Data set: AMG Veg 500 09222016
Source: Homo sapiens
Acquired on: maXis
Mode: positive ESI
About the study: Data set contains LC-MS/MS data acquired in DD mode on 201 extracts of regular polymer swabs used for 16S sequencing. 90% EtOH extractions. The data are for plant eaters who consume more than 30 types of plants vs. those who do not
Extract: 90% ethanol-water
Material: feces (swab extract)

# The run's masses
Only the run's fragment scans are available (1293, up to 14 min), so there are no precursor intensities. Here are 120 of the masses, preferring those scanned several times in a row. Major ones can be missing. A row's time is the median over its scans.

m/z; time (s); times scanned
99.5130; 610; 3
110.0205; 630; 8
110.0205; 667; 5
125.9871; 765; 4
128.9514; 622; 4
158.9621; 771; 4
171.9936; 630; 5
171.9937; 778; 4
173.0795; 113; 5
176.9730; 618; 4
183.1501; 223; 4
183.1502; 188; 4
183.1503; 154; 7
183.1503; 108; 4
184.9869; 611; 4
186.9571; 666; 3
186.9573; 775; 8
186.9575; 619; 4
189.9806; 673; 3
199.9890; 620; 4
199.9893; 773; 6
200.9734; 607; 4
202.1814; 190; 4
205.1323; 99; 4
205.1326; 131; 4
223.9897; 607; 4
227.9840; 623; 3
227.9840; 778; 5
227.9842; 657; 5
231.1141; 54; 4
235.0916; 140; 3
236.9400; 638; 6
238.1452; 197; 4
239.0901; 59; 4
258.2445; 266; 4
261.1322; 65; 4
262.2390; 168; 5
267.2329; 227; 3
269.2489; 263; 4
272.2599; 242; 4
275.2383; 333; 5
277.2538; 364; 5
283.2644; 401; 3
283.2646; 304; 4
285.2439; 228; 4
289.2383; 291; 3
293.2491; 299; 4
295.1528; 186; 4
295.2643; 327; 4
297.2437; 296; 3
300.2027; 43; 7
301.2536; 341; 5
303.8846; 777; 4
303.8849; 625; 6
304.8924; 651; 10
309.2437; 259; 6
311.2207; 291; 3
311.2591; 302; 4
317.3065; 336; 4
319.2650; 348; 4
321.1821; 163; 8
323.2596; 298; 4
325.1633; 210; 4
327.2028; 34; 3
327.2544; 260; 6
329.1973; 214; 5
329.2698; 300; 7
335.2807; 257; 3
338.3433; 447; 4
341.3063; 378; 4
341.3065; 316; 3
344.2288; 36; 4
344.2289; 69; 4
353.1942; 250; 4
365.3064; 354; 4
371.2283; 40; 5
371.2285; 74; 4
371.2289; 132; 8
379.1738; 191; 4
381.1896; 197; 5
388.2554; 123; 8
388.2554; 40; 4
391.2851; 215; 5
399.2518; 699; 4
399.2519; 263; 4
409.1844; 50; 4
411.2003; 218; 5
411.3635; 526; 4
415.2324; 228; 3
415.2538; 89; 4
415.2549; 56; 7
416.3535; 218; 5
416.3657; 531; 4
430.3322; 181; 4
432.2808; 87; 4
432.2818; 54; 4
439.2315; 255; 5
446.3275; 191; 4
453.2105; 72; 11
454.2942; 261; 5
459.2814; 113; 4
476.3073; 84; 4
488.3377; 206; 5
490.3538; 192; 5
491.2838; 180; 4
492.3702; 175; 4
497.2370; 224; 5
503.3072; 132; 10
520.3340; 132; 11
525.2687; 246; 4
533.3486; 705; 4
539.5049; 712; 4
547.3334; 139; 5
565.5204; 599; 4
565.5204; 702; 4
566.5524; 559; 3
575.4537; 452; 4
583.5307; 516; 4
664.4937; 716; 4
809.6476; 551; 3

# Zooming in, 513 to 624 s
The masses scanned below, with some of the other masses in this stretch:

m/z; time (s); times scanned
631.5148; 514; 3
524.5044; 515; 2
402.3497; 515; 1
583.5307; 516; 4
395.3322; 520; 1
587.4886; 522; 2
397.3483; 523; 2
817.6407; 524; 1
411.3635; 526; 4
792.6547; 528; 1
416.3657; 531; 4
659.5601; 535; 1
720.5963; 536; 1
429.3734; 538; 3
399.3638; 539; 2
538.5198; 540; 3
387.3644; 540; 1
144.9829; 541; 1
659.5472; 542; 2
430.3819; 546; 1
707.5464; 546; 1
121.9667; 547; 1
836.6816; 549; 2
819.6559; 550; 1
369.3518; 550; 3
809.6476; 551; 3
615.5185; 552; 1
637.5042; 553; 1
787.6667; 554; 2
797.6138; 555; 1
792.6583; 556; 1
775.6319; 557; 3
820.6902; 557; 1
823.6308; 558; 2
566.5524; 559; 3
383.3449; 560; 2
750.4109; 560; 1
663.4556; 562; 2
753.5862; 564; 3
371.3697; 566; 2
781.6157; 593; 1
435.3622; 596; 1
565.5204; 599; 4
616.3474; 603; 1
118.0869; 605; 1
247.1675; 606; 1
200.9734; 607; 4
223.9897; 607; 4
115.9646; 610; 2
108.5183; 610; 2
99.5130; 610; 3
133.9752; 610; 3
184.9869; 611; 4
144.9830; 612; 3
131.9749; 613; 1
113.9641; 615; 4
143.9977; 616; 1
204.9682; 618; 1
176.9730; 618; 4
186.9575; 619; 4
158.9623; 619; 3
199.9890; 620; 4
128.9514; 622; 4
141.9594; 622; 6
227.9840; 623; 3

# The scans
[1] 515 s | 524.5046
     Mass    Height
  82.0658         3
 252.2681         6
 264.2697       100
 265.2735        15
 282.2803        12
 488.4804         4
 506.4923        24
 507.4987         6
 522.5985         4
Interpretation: Level 3: Cer 18:1;O2/15:0 | C33H65NO3 | [M+H]+. Double-bond positions are not determined.
Peak assignments:
264.2697: C18H34N+
282.2803: C18H36NO+
506.4923: C33H64NO2+ (loss of H2O)

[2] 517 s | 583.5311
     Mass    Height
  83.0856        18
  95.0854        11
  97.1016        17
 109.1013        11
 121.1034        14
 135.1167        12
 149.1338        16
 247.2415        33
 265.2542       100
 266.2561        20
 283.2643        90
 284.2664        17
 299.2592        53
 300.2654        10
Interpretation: Likely formula C36H70O5 ([M+H]+, ion C36H71O5+).
Possible structures for C36H70O5 [M+H]+ (probability):
12-(12-hydroxyoctadecanoyloxy)octadecanoic acid, CCCCCCC(O)CCCCCCCCCCC(=O)OC(CCCCCC)CCCCCCCCCCC(=O)O, p=0.13
12-(7-hydroxyoctadecanoyloxy)octadecanoic acid, CCCCCCCCCCCC(O)CCCCCC(=O)OC(CCCCCC)CCCCCCCCCCC(=O)O, p=0.06
not listed, p=0.81
Peak assignments:
83.0856: C6H11+
95.0854: C7H11+
97.1016: C7H13+
109.1013: C8H13+
135.1167: C10H15+
149.1338: C11H17+
265.2542: C18H33O+
283.2643: C18H35O2+
299.2592: C18H35O3+

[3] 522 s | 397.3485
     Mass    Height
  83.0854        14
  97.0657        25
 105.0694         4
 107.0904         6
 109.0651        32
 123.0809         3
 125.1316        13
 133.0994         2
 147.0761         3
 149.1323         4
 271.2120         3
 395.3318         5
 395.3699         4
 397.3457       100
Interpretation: Likely formula C28H44O ([M+H]+, ion C28H45O+). Class: Steroids and steroid derivatives.
Possible structures for C28H44O [M+H]+ (probability):
CC(C)C(C)C=CC(C)C1CCC2C3CCC4=CC(=O)CCC4(C)C3CCC12C, p=0.45
CCC(C=CCC1CCC2C3CCC4=CC(=O)CCC4(C)C3CCC12C)C(C)C, p=0.07
CC(C)=CCCC(C)(C)C1CCC2C3CCC4=CC(=O)CCC4(C)C3CCC21C, p=0.04
not listed, p=0.44
Peak assignments:
83.0854: C6H11+
97.0657: C6H9O+
105.0694: C8H9+
109.0651: C7H9O+
123.0809: C8H11O+
149.1323: C11H17+
397.3457: C28H45O+ precursor

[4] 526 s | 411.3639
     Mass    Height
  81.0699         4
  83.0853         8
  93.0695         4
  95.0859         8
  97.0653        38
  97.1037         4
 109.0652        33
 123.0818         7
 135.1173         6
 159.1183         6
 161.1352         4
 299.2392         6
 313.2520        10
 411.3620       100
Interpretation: Likely formula C29H46O ([M+H]+, ion C29H47O+). Class: Steroids and steroid derivatives.
Possible structures for C29H46O [M+H]+ (probability):
Stigmasta-4,22-dien-3-one, CCC(C=CC(C)C1CCC2C3CCC4=CC(=O)CCC4(C)C3CCC12C)C(C)C, p=0.21
C=C(CCC(C)C1CCC2C3CCC4=CC(=O)CCC4(C)C3CCC12C)C(C)CC, p=0.03
not listed, p=0.76
Peak assignments:
81.0699: C6H9+
83.0853: C6H11+
93.0695: C7H9+
95.0859: C7H11+
97.0653: C6H9O+
109.0652: C7H9O+
135.1173: C10H15+
411.3620: C29H47O+ precursor

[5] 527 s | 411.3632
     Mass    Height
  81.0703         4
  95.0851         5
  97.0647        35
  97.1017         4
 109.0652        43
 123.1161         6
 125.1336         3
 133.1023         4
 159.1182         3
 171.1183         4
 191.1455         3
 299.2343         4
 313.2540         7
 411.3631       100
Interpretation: Likely formula C29H46O ([M+H]+, ion C29H47O+). Class: Steroids and steroid derivatives.
Possible structures for C29H46O [M+H]+ (probability):
Stigmasta-4,22-dien-3-one, CCC(C=CC(C)C1CCC2C3CCC4=CC(=O)CCC4(C)C3CCC12C)C(C)C, p=0.21
C=C(CCC(C)C1CCC2C3CCC4=CC(=O)CCC4(C)C3CCC12C)C(C)CC, p=0.03
not listed, p=0.76
Peak assignments:
81.0703: C6H9+
95.0851: C7H11+
97.0647: C6H9O+
97.1017: C7H13+
109.0652: C7H9O+
125.1336: C9H17+
133.1023: C10H13+
159.1182: C12H15+
171.1183: C13H15+
313.2540: C22H33O+ (loss of C7H14)
411.3631: C29H47O+ precursor

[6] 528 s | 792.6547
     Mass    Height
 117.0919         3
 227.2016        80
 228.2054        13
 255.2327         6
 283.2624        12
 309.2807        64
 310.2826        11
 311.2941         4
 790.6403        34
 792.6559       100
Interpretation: Ion formula probably C44H90NO10+.
Possible structures for C44H86O10 [M+NH4]+ (probability):
CCCCCCCCCCCCCCCCCC(=O)OCCOCCOCCOCCOCCOCCOCCOC(=O)CCCCCCCCCCC, p=0.44
not listed, p=0.56
Peak assignments:
227.2016: C14H27O2+
255.2327: C16H31O2+
309.2807: C20H37O2+
311.2941: C20H39O2+
792.6559: C44H90NO10+ precursor

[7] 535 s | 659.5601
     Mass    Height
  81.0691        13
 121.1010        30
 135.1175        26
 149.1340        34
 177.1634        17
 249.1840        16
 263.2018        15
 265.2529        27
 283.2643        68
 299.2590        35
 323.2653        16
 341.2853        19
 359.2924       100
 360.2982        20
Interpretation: Likely formula C42H74O5 ([M+H]+, ion C42H75O5+).
Peak assignments:
121.1010: C9H13+
135.1175: C10H15+
177.1634: C13H21+
263.2018: C17H27O2+
265.2529: C18H33O+
283.2643: C18H35O2+
299.2590: C18H35O3+
341.2853: C24H37O+

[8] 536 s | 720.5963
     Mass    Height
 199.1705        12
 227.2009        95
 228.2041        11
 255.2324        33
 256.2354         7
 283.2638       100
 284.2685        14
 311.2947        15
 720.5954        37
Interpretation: [M+NH4]+ of C40H78O9; probably CCCCCCCCCCCCCCCC(=O)OCCOCCOCCOCCOCCOCCOC(=O)CCCCCCCCCCC or a near isomer.
Peak assignments:
199.1705: C12H23O2+
227.2009: C14H27O2+
255.2324: C16H31O2+
283.2638: C18H35O2+
311.2947: C20H39O2+
720.5954: C40H82NO9+ precursor

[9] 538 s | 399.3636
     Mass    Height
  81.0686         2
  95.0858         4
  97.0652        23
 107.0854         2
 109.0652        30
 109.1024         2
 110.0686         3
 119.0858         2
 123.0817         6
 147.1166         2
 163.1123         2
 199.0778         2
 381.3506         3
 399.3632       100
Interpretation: Tentatively campest-4-en-3-one, CC(C)C(C)CCC(C)C1CCC2C3CCC4=CC(=O)CCC4(C)C3CCC12C (C28H46O, [M+H]+). Class: Steroids and steroid derivatives.
Possible structures for C28H46O [M+H]+ (probability):
campest-4-en-3-one, CC(C)C(C)CCC(C)C1CCC2C3CCC4=CC(=O)CCC4(C)C3CCC12C, p=0.67
CCC(C)CCCC(C)C1CCC2C3CCC4=CC(=O)CCC4(C)C3CCC12C, p=0.03
not listed, p=0.30
Peak assignments:
95.0858: C7H11+
97.0652: C6H9O+
107.0854: C8H11+
109.0652: C7H9O+
109.1024: C8H13+
119.0858: C9H11+
123.0817: C8H11O+
147.1166: C11H15+
163.1123: C11H15O+
399.3632: C28H47O+ precursor

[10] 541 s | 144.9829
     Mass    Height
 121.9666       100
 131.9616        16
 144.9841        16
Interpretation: Likely inorganic or metal-containing ion.

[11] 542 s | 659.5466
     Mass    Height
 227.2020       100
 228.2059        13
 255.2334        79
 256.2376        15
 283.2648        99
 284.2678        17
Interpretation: Ion formula probably C38H75O8+. Another ion of the same compound would help confirm this.
Peak assignments:
227.2020: C14H27O2+
255.2334: C16H31O2+
283.2648: C18H35O2+

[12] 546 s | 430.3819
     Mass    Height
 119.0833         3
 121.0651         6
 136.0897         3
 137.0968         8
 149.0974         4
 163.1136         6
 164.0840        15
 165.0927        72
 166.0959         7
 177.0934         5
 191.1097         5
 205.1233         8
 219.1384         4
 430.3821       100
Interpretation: Fragments with one fitting formula: 137.0968 C9H13O+, 121.0651 C8H9O+. No formula scored well. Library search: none.

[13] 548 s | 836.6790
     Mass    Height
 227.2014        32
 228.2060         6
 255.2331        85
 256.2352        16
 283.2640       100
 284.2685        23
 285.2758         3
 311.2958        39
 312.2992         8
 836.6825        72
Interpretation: Tentatively CCCCCCCCCCCCCCCCCC(=O)OCCOCCOCCOCCOCCOCCOCCOCCOC(=O)CCCCCCCCCCC or a related isomer (C46H90O11, [M+NH4]+).
Peak assignments:
227.2014: C14H27O2+
255.2331: C16H31O2+
283.2640: C18H35O2+
311.2958: C20H39O2+
836.6825: C46H94NO11+ precursor

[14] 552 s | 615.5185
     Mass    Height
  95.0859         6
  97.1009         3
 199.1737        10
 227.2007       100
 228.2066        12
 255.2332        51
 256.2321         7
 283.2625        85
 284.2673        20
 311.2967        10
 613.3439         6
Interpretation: Ion formula probably C36H71O7+.
Possible structures for C36H70O7 [M+H]+ (probability):
CCCCCCCCCCCCCCCC(=O)OCCOCCOCCOCCOC(=O)CCCCCCCCCCC, p=0.43
not listed, p=0.57
Peak assignments:
95.0859: C7H11+
227.2007: C14H27O2+
255.2332: C16H31O2+

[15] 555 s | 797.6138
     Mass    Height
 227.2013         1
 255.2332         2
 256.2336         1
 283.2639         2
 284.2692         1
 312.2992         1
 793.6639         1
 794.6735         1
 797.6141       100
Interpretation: Tentatively CCCCCCCCCCCCCCCCCC(=O)OCCOCCOCCOCCOCCOCCOCCOC(=O)CCCCCCCCCCC or a related isomer (C44H86O10, [M+Na]+). Class: Glycerolipids. Another ion of the same compound would help confirm this.
Peak assignments:
227.2013: C14H27O2+
255.2332: C16H31O2+
283.2639: C18H35O2+
797.6141: C44H86NaO10+ precursor

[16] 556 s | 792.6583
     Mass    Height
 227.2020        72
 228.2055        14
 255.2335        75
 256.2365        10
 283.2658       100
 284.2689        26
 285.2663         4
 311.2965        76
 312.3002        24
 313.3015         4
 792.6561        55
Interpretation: Appears at about the same time as scan 15, and the two masses fit one molecule, C44H86O10, as [M+Na]+ there and [M+NH4]+ here. That would make the ion C44H90NO10+.
Peak assignments:
227.2020: C14H27O2+
255.2335: C16H31O2+
311.2965: C20H39O2+

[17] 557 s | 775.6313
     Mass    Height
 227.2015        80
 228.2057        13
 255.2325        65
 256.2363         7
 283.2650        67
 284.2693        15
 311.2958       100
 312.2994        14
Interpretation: Comes out with scan 15, and the two masses fit one molecule, C44H86O10, as [M+Na]+ there and [M+H]+ here. So this ion is probably C44H87O10+.
Peak assignments:
227.2015: C14H27O2+
255.2325: C16H31O2+
283.2650: C18H35O2+
311.2958: C20H39O2+

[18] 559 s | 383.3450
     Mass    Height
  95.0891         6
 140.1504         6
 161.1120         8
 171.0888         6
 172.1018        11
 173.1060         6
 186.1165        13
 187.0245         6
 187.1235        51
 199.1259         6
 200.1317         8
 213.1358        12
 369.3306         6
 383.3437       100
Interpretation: Ion formula probably C26H43N2+. This scan alone may not settle the call.

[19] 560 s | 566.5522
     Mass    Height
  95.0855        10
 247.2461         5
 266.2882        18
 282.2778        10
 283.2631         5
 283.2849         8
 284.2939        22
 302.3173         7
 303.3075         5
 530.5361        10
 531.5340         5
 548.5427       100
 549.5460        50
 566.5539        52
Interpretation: Likely formula C36H71NO3 ([M+H]+, ion C36H72NO3+). This scan alone may not settle the call.
Peak assignments:
95.0855: C7H11+
283.2631: C18H35O2+
548.5427: C36H70NO2+ (loss of H2O)
566.5539: C36H72NO3+ precursor

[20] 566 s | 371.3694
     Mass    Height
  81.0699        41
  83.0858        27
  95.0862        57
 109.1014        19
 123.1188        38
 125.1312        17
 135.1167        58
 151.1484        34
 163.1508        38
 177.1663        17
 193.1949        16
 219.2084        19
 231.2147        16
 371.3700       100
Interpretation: Ion formula probably C27H47+. This scan alone may not settle the call.

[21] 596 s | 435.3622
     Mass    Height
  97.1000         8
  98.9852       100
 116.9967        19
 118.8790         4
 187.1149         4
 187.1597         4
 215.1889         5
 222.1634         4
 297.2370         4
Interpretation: Tentatively Tris(2-ethylhexyl)phosphate, CCCCC(CC)COP(=O)(OCC(CC)CCCC)OCC(CC)CCCC (C24H51O4P, [M+H]+). Class: Organic phosphoric acids and derivatives. This scan alone may not settle the call.
Possible structures for C24H51O4P [M+H]+ (probability):
Tris(2-ethylhexyl)phosphate, CCCCC(CC)COP(=O)(OCC(CC)CCCC)OCC(CC)CCCC, p=0.57
didodecyl hydrogen phosphate, CCCCCCCCCCCCOP(=O)(O)OCCCCCCCCCCCC, p=0.04
trioctyl phosphate, CCCCCCCCOP(=O)(OCCCCCCCC)OCCCCCCCC, p=0.04
not listed, p=0.35
Peak assignments:
98.9852: H4O4P+

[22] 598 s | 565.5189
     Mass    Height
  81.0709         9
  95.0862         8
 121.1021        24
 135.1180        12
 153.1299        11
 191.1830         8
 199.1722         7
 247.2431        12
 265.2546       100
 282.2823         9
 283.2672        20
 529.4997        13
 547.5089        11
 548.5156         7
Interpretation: Composition C36H69O4+; not identified further. This scan alone may not settle the call.

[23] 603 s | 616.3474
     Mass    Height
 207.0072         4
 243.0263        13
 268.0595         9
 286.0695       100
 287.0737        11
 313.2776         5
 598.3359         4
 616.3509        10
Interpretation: Likely formula C27H54NO12P ([M+H]+, ion C27H55NO12P+).
Peak assignments:
243.0263: C6H12O8P+
268.0595: C8H15NO7P+
286.0695: C8H17NO8P+
616.3509: C27H55NO12P+ precursor

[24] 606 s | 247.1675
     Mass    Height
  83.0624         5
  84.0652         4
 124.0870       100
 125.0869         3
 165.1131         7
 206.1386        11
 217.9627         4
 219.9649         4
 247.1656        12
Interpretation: Composition C12H19N6+; not identified further. This scan alone may not settle the call.
Peak assignments:
124.0870: C6H10N3+
165.1131: C8H13N4+ (loss of C4H6N2)
247.1656: C12H19N6+ precursor

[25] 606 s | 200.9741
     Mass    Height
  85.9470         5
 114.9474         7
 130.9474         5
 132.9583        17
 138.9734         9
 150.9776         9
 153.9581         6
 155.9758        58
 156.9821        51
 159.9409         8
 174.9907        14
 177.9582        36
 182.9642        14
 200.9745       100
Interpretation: Likely inorganic or metal-containing ion.

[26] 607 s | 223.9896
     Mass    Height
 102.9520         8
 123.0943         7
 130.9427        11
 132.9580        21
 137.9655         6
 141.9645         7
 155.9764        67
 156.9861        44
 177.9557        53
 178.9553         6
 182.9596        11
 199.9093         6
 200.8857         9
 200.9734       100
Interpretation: Likely inorganic or metal-containing ion.

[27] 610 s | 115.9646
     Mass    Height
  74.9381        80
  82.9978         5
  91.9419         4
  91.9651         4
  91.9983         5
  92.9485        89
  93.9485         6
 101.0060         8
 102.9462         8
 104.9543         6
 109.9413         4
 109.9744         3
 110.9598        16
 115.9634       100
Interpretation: Likely inorganic or metal-containing ion.

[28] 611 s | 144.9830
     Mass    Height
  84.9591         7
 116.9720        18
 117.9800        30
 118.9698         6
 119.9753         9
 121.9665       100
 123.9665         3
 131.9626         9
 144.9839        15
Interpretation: Likely inorganic or metal-containing ion.

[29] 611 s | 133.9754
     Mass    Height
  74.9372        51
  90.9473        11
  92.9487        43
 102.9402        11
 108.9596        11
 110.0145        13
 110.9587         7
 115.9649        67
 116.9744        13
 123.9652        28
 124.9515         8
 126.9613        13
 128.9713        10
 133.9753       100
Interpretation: Likely inorganic or metal-containing ion.

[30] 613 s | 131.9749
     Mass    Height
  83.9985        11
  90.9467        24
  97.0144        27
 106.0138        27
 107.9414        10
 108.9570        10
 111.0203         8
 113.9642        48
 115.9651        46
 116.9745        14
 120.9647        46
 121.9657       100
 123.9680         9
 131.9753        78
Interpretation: Ion formula probably C3H2NO3S+. May be an in-source fragment. Some main peaks are unassigned, so the spectrum may be mixed.

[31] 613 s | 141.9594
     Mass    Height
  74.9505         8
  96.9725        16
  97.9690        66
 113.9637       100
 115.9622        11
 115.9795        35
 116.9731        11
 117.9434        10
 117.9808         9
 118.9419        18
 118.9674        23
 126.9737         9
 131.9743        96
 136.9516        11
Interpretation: Likely inorganic or metal-containing ion.

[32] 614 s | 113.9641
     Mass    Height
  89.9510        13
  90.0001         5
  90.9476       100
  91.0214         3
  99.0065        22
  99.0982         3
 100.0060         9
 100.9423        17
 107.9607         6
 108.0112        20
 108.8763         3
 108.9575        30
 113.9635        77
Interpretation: Likely inorganic or metal-containing ion.

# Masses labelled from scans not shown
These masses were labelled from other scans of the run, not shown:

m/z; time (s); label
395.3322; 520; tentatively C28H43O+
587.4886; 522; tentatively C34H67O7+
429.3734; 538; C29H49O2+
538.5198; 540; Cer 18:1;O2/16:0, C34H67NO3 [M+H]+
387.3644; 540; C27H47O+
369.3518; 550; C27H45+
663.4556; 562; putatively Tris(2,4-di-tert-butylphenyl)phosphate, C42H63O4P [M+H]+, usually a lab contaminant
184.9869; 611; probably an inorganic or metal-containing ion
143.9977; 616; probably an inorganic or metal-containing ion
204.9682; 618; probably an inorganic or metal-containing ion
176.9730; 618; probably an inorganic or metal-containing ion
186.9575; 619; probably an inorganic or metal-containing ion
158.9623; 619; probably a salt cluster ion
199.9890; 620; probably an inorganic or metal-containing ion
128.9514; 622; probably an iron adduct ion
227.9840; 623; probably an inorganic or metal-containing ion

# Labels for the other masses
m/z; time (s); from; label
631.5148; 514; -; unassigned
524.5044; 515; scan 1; Cer 18:1;O2/15:0, C33H65NO3 [M+H]+
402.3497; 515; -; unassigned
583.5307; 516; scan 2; probably C36H70O5 [M+H]+
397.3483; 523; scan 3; probably C28H44O [M+H]+
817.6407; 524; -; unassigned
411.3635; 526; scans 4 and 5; probably C29H46O [M+H]+
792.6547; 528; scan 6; tentatively C44H90NO10+
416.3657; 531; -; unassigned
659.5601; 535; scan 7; probably C42H74O5 [M+H]+
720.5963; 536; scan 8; likely CCCCCCCCCCCCCCCC(=O)OCCOCCOCCOCCOCCOCCOC(=O)CCCCCCCCCCC or an isomer, C40H78O9 [M+NH4]+, usually a lab contaminant
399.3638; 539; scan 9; tentatively campest-4-en-3-one, C28H46O [M+H]+
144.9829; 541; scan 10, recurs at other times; probably an inorganic or metal-containing ion (perhaps background, or a peak's tail)
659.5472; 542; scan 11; tentatively C38H75O8+
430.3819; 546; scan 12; unassigned
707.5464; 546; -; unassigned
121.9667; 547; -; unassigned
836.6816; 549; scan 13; tentatively CCCCCCCCCCCCCCCCCC(=O)OCCOCCOCCOCCOCCOCCOCCOCCOC(=O)CCCCCCCCCCC or an isomer, C46H90O11 [M+NH4]+, usually a lab contaminant
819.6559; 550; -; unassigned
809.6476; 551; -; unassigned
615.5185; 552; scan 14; tentatively C36H71O7+
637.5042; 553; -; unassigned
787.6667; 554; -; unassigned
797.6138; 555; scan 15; tentatively CCCCCCCCCCCCCCCCCC(=O)OCCOCCOCCOCCOCCOCCOCCOC(=O)CCCCCCCCCCC or an isomer, C44H86O10 [M+Na]+, usually a lab contaminant
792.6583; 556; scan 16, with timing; probably [M+NH4]+ of the molecule that gives 797.6138 (C44H86O10), usually a lab contaminant
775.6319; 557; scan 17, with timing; probably [M+H]+ of the molecule that gives 797.6138 (C44H86O10), usually a lab contaminant
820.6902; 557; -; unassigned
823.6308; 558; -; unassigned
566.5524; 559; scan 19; probably C36H71NO3 [M+H]+
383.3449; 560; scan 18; tentatively C26H43N2+
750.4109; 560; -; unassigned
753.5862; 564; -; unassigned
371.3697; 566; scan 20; tentatively C27H47+
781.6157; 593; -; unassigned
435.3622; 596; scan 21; tentatively Tris(2-ethylhexyl)phosphate, C24H51O4P [M+H]+, usually a lab contaminant
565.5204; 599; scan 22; probably C36H69O4+
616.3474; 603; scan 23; probably C27H54NO12P [M+H]+
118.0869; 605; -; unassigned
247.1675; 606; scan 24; probably C12H19N6+
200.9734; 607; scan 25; probably an inorganic or metal-containing ion
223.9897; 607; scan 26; probably an inorganic or metal-containing ion
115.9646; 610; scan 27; probably an inorganic or metal-containing ion
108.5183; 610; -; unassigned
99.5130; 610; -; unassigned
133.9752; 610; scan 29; probably an inorganic or metal-containing ion
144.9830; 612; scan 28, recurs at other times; probably an inorganic or metal-containing ion (perhaps background, or a peak's tail)
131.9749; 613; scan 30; tentatively C3H2NO3S+ (the spectrum may be mixed)
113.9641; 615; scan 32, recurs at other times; probably an inorganic or metal-containing ion (perhaps background, or a peak's tail)
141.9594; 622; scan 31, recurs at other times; probably an inorganic or metal-containing ion (perhaps background, or a peak's tail)

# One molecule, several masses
- At 555 s, 3 masses probably come from one molecule, tentatively CCCCCCCCCCCCCCCCCC(=O)OCCOCCOCCOCCOCCOCCOCCOC(=O)CCCCCCCCCCC or an isomer (C44H86O10), usually a lab contaminant: 797.6138 [M+Na]+, 775.6319 [M+H]+ and 792.6583 [M+NH4]+.